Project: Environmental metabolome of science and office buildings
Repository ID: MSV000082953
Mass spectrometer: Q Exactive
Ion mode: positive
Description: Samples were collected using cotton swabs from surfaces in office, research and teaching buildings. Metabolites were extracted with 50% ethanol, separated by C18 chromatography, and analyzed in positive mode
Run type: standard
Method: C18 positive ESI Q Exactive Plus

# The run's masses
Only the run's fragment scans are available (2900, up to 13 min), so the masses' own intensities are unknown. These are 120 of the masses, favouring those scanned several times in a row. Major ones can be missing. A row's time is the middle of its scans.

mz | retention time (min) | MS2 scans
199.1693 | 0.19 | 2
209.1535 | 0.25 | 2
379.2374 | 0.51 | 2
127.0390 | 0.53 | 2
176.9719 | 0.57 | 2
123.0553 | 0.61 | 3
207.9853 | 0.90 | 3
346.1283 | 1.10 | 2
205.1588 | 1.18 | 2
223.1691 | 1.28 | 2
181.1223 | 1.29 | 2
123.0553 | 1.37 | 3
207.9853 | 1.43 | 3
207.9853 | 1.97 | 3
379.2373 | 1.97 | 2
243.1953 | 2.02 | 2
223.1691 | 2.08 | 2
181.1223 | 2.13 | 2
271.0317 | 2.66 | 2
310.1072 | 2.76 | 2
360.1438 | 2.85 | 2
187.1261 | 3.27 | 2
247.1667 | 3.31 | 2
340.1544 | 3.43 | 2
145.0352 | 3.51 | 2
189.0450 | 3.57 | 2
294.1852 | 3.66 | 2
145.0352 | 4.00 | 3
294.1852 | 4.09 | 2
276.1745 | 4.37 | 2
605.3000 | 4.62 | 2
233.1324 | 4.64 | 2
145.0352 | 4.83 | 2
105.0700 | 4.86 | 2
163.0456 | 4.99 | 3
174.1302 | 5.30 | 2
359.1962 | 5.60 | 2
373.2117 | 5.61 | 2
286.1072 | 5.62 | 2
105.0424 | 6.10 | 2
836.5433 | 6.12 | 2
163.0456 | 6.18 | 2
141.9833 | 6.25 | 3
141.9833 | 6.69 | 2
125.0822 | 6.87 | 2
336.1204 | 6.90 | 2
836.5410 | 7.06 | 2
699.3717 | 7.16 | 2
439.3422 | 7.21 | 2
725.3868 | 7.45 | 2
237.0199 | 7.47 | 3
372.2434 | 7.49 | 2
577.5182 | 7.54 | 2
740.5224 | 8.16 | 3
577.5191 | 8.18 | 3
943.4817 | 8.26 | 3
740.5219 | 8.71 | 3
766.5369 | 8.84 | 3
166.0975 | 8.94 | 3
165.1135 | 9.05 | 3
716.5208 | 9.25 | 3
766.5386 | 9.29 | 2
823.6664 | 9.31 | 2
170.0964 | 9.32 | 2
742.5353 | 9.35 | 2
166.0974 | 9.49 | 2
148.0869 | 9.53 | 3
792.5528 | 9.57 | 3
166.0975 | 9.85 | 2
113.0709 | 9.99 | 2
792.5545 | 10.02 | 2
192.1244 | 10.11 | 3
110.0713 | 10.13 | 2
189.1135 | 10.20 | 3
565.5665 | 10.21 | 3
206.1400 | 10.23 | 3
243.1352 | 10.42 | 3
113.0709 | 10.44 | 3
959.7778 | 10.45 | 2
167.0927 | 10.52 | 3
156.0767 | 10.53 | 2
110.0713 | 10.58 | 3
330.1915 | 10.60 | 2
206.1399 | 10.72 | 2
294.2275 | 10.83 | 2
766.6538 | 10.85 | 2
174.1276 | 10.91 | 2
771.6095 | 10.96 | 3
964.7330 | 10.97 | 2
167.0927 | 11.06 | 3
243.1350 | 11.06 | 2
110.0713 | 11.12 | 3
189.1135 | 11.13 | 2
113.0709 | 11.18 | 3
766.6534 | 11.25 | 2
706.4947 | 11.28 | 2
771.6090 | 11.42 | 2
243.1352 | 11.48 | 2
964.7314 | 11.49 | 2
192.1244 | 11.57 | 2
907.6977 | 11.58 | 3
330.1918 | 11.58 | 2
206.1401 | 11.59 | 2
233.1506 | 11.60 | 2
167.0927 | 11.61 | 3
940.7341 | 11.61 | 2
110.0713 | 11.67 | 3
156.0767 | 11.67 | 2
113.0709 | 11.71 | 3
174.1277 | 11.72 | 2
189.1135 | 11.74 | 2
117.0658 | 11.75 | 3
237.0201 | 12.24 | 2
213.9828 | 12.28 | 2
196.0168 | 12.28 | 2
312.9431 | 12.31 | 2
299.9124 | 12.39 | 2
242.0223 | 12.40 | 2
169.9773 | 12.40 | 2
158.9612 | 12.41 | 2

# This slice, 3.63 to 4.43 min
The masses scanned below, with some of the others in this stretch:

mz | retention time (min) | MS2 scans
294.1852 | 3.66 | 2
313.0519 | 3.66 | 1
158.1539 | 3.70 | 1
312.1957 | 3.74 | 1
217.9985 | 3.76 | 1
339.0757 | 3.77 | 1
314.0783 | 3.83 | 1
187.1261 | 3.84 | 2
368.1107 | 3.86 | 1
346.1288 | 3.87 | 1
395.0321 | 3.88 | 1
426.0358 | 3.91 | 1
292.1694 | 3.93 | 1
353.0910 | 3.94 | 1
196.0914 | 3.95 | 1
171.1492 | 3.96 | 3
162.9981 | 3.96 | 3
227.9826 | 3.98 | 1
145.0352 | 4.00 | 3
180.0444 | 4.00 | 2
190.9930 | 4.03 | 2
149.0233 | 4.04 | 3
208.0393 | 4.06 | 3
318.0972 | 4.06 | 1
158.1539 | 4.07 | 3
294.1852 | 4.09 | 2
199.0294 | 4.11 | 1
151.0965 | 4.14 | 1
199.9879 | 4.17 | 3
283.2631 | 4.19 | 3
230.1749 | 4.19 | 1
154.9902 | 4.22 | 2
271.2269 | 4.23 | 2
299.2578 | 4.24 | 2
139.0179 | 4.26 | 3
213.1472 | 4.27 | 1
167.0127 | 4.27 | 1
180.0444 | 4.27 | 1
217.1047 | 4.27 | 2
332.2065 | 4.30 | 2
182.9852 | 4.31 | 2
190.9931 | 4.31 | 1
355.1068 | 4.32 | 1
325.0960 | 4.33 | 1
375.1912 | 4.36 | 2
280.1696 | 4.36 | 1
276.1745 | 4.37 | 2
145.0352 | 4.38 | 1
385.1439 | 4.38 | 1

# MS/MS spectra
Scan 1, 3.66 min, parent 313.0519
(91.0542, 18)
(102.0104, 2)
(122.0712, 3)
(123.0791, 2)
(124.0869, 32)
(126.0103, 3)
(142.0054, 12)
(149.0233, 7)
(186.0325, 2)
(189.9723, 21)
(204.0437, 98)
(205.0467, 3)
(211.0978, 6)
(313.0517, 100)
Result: Composition C12H14ClN4O2S+; not identified further.

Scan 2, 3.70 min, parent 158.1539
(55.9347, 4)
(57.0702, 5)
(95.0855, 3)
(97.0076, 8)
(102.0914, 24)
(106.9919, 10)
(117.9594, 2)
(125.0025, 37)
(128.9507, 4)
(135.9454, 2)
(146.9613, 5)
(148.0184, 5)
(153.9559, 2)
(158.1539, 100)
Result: Tentative composition C9H20NO+.

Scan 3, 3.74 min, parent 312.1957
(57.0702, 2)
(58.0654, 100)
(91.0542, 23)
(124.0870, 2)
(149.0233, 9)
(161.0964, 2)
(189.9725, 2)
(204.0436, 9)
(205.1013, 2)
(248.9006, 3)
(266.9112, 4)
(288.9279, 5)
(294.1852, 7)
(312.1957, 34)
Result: Ion C20H26NO2+, likely [M+H]+ of C20H25NO2; structure open.
Fragment ions: 58.0654 = C3H8N+; 91.0542 = C7H7+; 294.1852 = C20H24NO+ (loss of H2O); 312.1957 = precursor

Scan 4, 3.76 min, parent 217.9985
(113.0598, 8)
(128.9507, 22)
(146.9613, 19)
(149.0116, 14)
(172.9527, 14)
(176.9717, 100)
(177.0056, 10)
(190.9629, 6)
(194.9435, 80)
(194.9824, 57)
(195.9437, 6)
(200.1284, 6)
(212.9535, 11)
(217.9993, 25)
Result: Formula: undetermined. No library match.

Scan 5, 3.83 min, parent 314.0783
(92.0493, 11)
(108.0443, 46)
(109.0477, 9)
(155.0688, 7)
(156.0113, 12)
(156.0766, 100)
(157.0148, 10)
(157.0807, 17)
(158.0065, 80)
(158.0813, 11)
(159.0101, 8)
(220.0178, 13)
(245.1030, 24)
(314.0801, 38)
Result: Small ions: 158.0813 C7H12NO3+, 156.0766 C6H10N3O2+, 108.0443 C6H6NO+, 92.0493 C6H6N+. Formula: undetermined. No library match.

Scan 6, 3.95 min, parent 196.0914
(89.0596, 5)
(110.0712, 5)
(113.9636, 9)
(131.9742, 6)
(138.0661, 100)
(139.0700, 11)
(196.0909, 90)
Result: Small ions: 110.0712 C5H8N3+. Formula: undetermined. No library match.

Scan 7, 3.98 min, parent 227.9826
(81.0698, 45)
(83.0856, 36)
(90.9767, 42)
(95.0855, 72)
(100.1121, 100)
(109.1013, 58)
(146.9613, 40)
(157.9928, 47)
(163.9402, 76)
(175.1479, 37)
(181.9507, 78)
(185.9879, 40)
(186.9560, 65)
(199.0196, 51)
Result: Probably not a sample metabolite as such: iron adduct ion, FeC6H8N2O4+. This scan alone may not settle the call.

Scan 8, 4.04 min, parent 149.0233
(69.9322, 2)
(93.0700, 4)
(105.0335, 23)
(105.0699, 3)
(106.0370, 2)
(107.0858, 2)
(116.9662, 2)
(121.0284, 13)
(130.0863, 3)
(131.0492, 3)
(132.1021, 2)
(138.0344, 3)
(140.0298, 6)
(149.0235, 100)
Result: Composition C8H5O3+; not identified further. Possibly formed in the source.
Fragment ions: 105.0335 = C7H5O+ (loss of CO2); 121.0284 = C7H5O2+ (loss of CO); 149.0235 = precursor

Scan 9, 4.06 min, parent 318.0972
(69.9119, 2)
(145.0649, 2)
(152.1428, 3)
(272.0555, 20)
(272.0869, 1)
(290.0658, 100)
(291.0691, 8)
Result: Ion C16H16NO6+, likely [M+H]+ of C16H15NO6; structure open.
Fragment ions: 272.0555 = C14H10NO5+ (loss of C2H6O); 290.0658 = C14H12NO6+ (loss of C2H4)

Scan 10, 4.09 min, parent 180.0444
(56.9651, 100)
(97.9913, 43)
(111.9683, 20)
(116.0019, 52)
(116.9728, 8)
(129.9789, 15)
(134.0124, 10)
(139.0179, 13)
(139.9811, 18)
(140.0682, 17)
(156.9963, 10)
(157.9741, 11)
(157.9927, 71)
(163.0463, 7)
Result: Probably not a sample metabolite as such: calcium adduct ion, CaC6H10N3O+.

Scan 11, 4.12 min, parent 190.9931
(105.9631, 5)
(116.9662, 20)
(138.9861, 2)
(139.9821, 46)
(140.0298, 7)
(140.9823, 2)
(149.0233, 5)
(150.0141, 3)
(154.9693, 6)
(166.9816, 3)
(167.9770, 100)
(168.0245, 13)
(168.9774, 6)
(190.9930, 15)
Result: Likely inorganic or metal-containing ion.

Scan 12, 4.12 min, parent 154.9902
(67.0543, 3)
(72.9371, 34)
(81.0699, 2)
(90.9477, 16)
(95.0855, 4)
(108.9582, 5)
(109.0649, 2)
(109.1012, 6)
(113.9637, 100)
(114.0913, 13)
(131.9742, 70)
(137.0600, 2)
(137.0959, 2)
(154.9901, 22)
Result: Likely inorganic or metal-containing ion.

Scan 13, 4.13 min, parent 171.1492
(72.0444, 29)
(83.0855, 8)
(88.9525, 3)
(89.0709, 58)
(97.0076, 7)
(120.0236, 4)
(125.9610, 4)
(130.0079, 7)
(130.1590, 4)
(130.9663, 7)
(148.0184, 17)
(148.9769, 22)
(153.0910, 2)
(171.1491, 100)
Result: [M+H]+ of C9H18N2O; a weak lead is 3-Cyclohexyl-1,1-dimethylurea, CN(C)C(=O)NC1CCCCC1 or something close to it.
Structure candidates for C9H18N2O [M+H]+, most likely first: 3-Cyclohexyl-1,1-dimethylurea, CN(C)C(=O)NC1CCCCC1: 48%; other: 52%
Fragment ions: 72.0444 = C3H6NO+ (loss of C6H13N); 83.0855 = C6H11+ (loss of C3H8N2O); 89.0709 = C3H9N2O+ (loss of C6H10); 171.1491 = precursor

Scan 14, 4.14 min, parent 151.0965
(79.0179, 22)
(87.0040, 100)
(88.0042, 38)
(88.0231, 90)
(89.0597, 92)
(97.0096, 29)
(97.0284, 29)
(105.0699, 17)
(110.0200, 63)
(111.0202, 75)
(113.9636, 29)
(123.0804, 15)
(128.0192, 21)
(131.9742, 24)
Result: Composition C6H15O4+; not identified further. Some main peaks are unassigned, so the spectrum may be mixed.

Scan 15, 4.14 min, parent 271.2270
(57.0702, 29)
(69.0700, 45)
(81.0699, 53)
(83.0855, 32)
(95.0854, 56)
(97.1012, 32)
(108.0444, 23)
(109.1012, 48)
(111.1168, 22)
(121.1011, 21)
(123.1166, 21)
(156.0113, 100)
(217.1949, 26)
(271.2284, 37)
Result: Composition C16H31O3+; not identified further.
Fragment ions: 57.0702 = C4H9+; 69.0700 = C5H9+; 81.0699 = C6H9+ (loss of C10H22O3); 83.0855 = C6H11+ (loss of C10H20O3); 95.0854 = C7H11+ (loss of C9H20O3); 97.1012 = C7H13+ (loss of C9H18O3); 109.1012 = C8H13+ (loss of C8H18O3); 111.1168 = C8H15+ (loss of C8H16O3); 121.1011 = C9H13+; 123.1166 = C9H15+ (loss of C7H16O3); 217.1949 = C16H25+ (loss of 3 H2O); 271.2284 = precursor

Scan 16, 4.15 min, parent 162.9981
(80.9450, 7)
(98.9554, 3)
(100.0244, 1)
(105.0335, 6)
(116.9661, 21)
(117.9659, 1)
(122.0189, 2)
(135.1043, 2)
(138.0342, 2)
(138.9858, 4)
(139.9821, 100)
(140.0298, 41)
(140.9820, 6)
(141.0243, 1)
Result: Likely inorganic or metal-containing ion.

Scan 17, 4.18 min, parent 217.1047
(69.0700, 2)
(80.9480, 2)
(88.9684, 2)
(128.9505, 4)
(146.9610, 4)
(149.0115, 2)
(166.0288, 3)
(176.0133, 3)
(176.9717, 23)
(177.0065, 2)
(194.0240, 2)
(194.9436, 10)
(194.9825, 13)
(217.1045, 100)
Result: Formula: undetermined. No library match.

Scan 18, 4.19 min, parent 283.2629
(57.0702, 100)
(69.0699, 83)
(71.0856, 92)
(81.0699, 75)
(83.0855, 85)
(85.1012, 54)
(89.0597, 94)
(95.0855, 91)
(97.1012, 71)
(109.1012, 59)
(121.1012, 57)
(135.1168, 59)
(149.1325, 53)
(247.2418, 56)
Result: Composition C18H35O2+; not identified further.
Fragment ions: 57.0702 = C4H9+; 69.0699 = C5H9+; 71.0856 = C5H11+; 81.0699 = C6H9+; 83.0855 = C6H11+; 85.1012 = C6H13+ (loss of C12H22O2); 95.0855 = C7H11+ (loss of C11H24O2); 97.1012 = C7H13+ (loss of C11H22O2); 109.1012 = C8H13+ (loss of C10H22O2); 121.1012 = C9H13+; 135.1168 = C10H15+; 149.1325 = C11H17+; 247.2418 = C18H31+ (loss of 2 H2O)

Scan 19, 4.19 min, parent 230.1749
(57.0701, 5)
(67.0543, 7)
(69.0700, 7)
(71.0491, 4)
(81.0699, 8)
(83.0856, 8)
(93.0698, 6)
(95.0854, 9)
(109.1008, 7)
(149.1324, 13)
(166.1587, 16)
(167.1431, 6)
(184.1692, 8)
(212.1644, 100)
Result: Ion C12H24NO3+, likely [M+H]+ of C12H23NO3; structure open. Class: Fatty Acyls.
Structure candidates for C12H23NO3 [M+H]+, most likely first: 12-amino-12-oxododecanoic acid, NC(=O)CCCCCCCCCCC(=O)O (in silico): 21%; other: 79%
Fragment ions: 57.0701 = C4H9+ (loss of C8H15NO3); 67.0543 = C5H7+ (loss of C7H17NO3); 69.0700 = C5H9+ (loss of C7H15NO3); 71.0491 = C4H7O+ (loss of C8H17NO2); 81.0699 = C6H9+ (loss of C6H15NO3); 83.0856 = C6H11+ (loss of C6H13NO3); 93.0698 = C7H9+; 95.0854 = C7H11+ (loss of C5H13NO3); 109.1008 = C8H13+ (loss of C4H11NO3); 149.1324 = C11H17+; 166.1587 = C11H20N+ (loss of CH2O2 + H2O); 167.1431 = C11H19O+ (loss of CH5NO2); 184.1692 = C11H22NO+ (loss of CH2O2); 212.1644 = C12H22NO2+ (loss of H2O)

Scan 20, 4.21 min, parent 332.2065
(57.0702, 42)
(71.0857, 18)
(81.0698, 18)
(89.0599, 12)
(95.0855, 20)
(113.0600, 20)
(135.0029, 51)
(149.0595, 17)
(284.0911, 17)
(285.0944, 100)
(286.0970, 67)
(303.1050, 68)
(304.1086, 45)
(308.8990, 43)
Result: Tentative composition C16H30NO6+. This scan alone may not settle the call. Some main peaks are unassigned, so the spectrum may be mixed.

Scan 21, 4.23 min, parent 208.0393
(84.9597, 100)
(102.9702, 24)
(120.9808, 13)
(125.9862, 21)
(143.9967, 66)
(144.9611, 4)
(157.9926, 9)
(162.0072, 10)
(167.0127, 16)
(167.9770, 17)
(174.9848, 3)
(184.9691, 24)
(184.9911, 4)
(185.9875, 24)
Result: Probably not a sample metabolite as such: calcium adduct ion, CaC7H10N3O2+.

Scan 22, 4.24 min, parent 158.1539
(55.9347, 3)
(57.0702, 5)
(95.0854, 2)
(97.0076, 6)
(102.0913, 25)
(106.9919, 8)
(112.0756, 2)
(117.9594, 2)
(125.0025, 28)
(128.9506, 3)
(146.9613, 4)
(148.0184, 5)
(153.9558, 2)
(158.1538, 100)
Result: Tentative composition C9H20NO+.

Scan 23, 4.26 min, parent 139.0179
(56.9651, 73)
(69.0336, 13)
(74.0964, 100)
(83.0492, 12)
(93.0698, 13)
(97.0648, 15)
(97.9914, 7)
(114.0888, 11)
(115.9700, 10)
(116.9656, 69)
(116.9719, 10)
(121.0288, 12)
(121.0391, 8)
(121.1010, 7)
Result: Formula: undetermined. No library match.

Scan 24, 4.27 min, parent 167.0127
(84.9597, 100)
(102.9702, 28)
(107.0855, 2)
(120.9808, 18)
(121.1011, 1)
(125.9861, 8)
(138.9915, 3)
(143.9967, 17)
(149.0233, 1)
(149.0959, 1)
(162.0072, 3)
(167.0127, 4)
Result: Likely inorganic or metal-containing ion.

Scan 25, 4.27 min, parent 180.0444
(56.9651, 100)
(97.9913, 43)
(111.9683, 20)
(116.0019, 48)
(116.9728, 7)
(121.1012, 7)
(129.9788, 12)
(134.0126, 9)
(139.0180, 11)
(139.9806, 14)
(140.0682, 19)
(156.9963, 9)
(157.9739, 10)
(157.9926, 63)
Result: Formula: undetermined. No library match.

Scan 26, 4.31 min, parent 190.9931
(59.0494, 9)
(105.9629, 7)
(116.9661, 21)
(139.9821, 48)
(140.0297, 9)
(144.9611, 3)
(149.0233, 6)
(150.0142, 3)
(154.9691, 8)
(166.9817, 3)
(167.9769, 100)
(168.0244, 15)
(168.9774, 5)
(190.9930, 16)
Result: Likely inorganic or metal-containing ion.

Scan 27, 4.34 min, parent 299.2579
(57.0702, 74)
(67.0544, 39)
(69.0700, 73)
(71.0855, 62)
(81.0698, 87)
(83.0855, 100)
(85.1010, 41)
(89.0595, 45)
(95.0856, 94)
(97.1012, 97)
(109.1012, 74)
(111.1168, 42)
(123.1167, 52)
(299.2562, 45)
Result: Ion C18H35O3+, likely [M+H]+ of C18H34O3; structure open.
Fragment ions: 57.0702 = C4H9+; 67.0544 = C5H7+; 69.0700 = C5H9+; 71.0855 = C5H11+; 81.0698 = C6H9+; 83.0855 = C6H11+; 85.1010 = C6H13+; 95.0856 = C7H11+; 97.1012 = C7H13+; 109.1012 = C8H13+ (loss of C10H22O3); 111.1168 = C8H15+ (loss of C10H20O3); 123.1167 = C9H15+ (loss of C9H20O3); 299.2562 = precursor

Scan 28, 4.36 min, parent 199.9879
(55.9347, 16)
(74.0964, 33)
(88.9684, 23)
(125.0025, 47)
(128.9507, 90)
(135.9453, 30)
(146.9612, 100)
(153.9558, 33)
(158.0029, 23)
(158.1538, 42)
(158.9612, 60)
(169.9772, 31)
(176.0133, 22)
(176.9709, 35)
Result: Probably not a sample metabolite as such: iron adduct ion, FeC5H8N2O3+.

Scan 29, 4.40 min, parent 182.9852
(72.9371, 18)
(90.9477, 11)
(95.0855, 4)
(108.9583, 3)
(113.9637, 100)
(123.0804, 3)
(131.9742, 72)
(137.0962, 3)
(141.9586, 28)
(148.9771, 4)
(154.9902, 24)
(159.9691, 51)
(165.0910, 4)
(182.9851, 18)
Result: Likely inorganic or metal-containing ion.

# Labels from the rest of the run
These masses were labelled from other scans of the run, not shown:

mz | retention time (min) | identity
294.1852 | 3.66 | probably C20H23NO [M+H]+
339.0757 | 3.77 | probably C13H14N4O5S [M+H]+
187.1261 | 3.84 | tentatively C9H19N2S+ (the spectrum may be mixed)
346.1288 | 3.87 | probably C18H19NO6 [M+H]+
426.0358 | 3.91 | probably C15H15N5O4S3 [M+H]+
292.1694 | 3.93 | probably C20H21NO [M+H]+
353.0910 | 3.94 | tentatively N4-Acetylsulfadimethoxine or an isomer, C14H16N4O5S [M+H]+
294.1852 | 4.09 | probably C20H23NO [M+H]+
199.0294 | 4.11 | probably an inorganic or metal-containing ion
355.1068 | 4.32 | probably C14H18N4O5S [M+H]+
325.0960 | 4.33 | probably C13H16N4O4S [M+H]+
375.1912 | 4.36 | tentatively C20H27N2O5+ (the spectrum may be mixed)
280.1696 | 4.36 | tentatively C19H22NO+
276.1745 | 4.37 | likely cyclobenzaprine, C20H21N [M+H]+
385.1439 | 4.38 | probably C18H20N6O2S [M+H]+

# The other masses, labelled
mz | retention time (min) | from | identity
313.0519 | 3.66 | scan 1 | probably C12H14ClN4O2S+
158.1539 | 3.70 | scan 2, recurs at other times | tentatively C9H20NO+ (perhaps background, or a peak's tail)
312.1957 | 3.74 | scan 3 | probably C20H25NO2 [M+H]+
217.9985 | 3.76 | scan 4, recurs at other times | not assigned (perhaps background, or a peak's tail)
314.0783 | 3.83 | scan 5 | not assigned
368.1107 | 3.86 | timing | probably [M+Na]+ of the molecule that gives 346.1288 (C18H19NO6)
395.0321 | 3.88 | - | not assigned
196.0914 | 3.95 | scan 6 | not assigned
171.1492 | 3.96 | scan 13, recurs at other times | tentatively 3-Cyclohexyl-1,1-dimethylurea or an isomer, C9H18N2O [M+H]+ (perhaps background, or a peak's tail)
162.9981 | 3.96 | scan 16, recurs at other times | probably an inorganic or metal-containing ion (perhaps background, or a peak's tail)
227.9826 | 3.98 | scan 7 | probably an iron adduct ion
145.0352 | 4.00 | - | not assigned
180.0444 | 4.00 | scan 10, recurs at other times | probably a calcium adduct ion (perhaps background, or a peak's tail)
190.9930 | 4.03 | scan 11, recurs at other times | probably an inorganic or metal-containing ion (perhaps background, or a peak's tail)
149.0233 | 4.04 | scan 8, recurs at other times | C8H5O3+ (perhaps background, or a peak's tail)
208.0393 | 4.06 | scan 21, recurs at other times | probably a calcium adduct ion (perhaps background, or a peak's tail)
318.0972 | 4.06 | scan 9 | probably C16H15NO6 [M+H]+
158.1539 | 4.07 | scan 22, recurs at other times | tentatively C9H20NO+ (perhaps background, or a peak's tail)
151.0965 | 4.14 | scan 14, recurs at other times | probably C6H15O4+ (the spectrum may be mixed) (perhaps background, or a peak's tail)
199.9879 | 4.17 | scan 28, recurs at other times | probably an iron adduct ion (perhaps background, or a peak's tail)
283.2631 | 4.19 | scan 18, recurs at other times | C18H35O2+ (perhaps background, or a peak's tail)
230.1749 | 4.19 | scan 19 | probably C12H23NO3 [M+H]+
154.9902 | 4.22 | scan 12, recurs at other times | probably an inorganic or metal-containing ion (perhaps background, or a peak's tail)
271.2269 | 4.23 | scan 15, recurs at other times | C16H31O3+ (perhaps background, or a peak's tail)
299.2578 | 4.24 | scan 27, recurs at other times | probably C18H34O3 [M+H]+ (perhaps background, or a peak's tail)
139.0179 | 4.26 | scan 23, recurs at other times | not assigned (perhaps background, or a peak's tail)
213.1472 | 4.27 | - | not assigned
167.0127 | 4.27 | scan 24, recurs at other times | probably an inorganic or metal-containing ion (perhaps background, or a peak's tail)
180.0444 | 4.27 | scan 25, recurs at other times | not assigned (perhaps background, or a peak's tail)
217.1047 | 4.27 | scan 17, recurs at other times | not assigned (perhaps background, or a peak's tail)
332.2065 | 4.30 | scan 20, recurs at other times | tentatively C16H30NO6+ (the spectrum may be mixed) (perhaps background, or a peak's tail)
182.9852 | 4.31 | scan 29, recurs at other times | probably an inorganic or metal-containing ion (perhaps background, or a peak's tail)
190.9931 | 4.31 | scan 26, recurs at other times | probably an inorganic or metal-containing ion (perhaps background, or a peak's tail)
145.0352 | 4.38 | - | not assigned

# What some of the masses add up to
- At 3.87 min, 2 masses probably come from one molecule, C18H19NO6: 346.1288 [M+H]+ and 368.1107 [M+Na]+.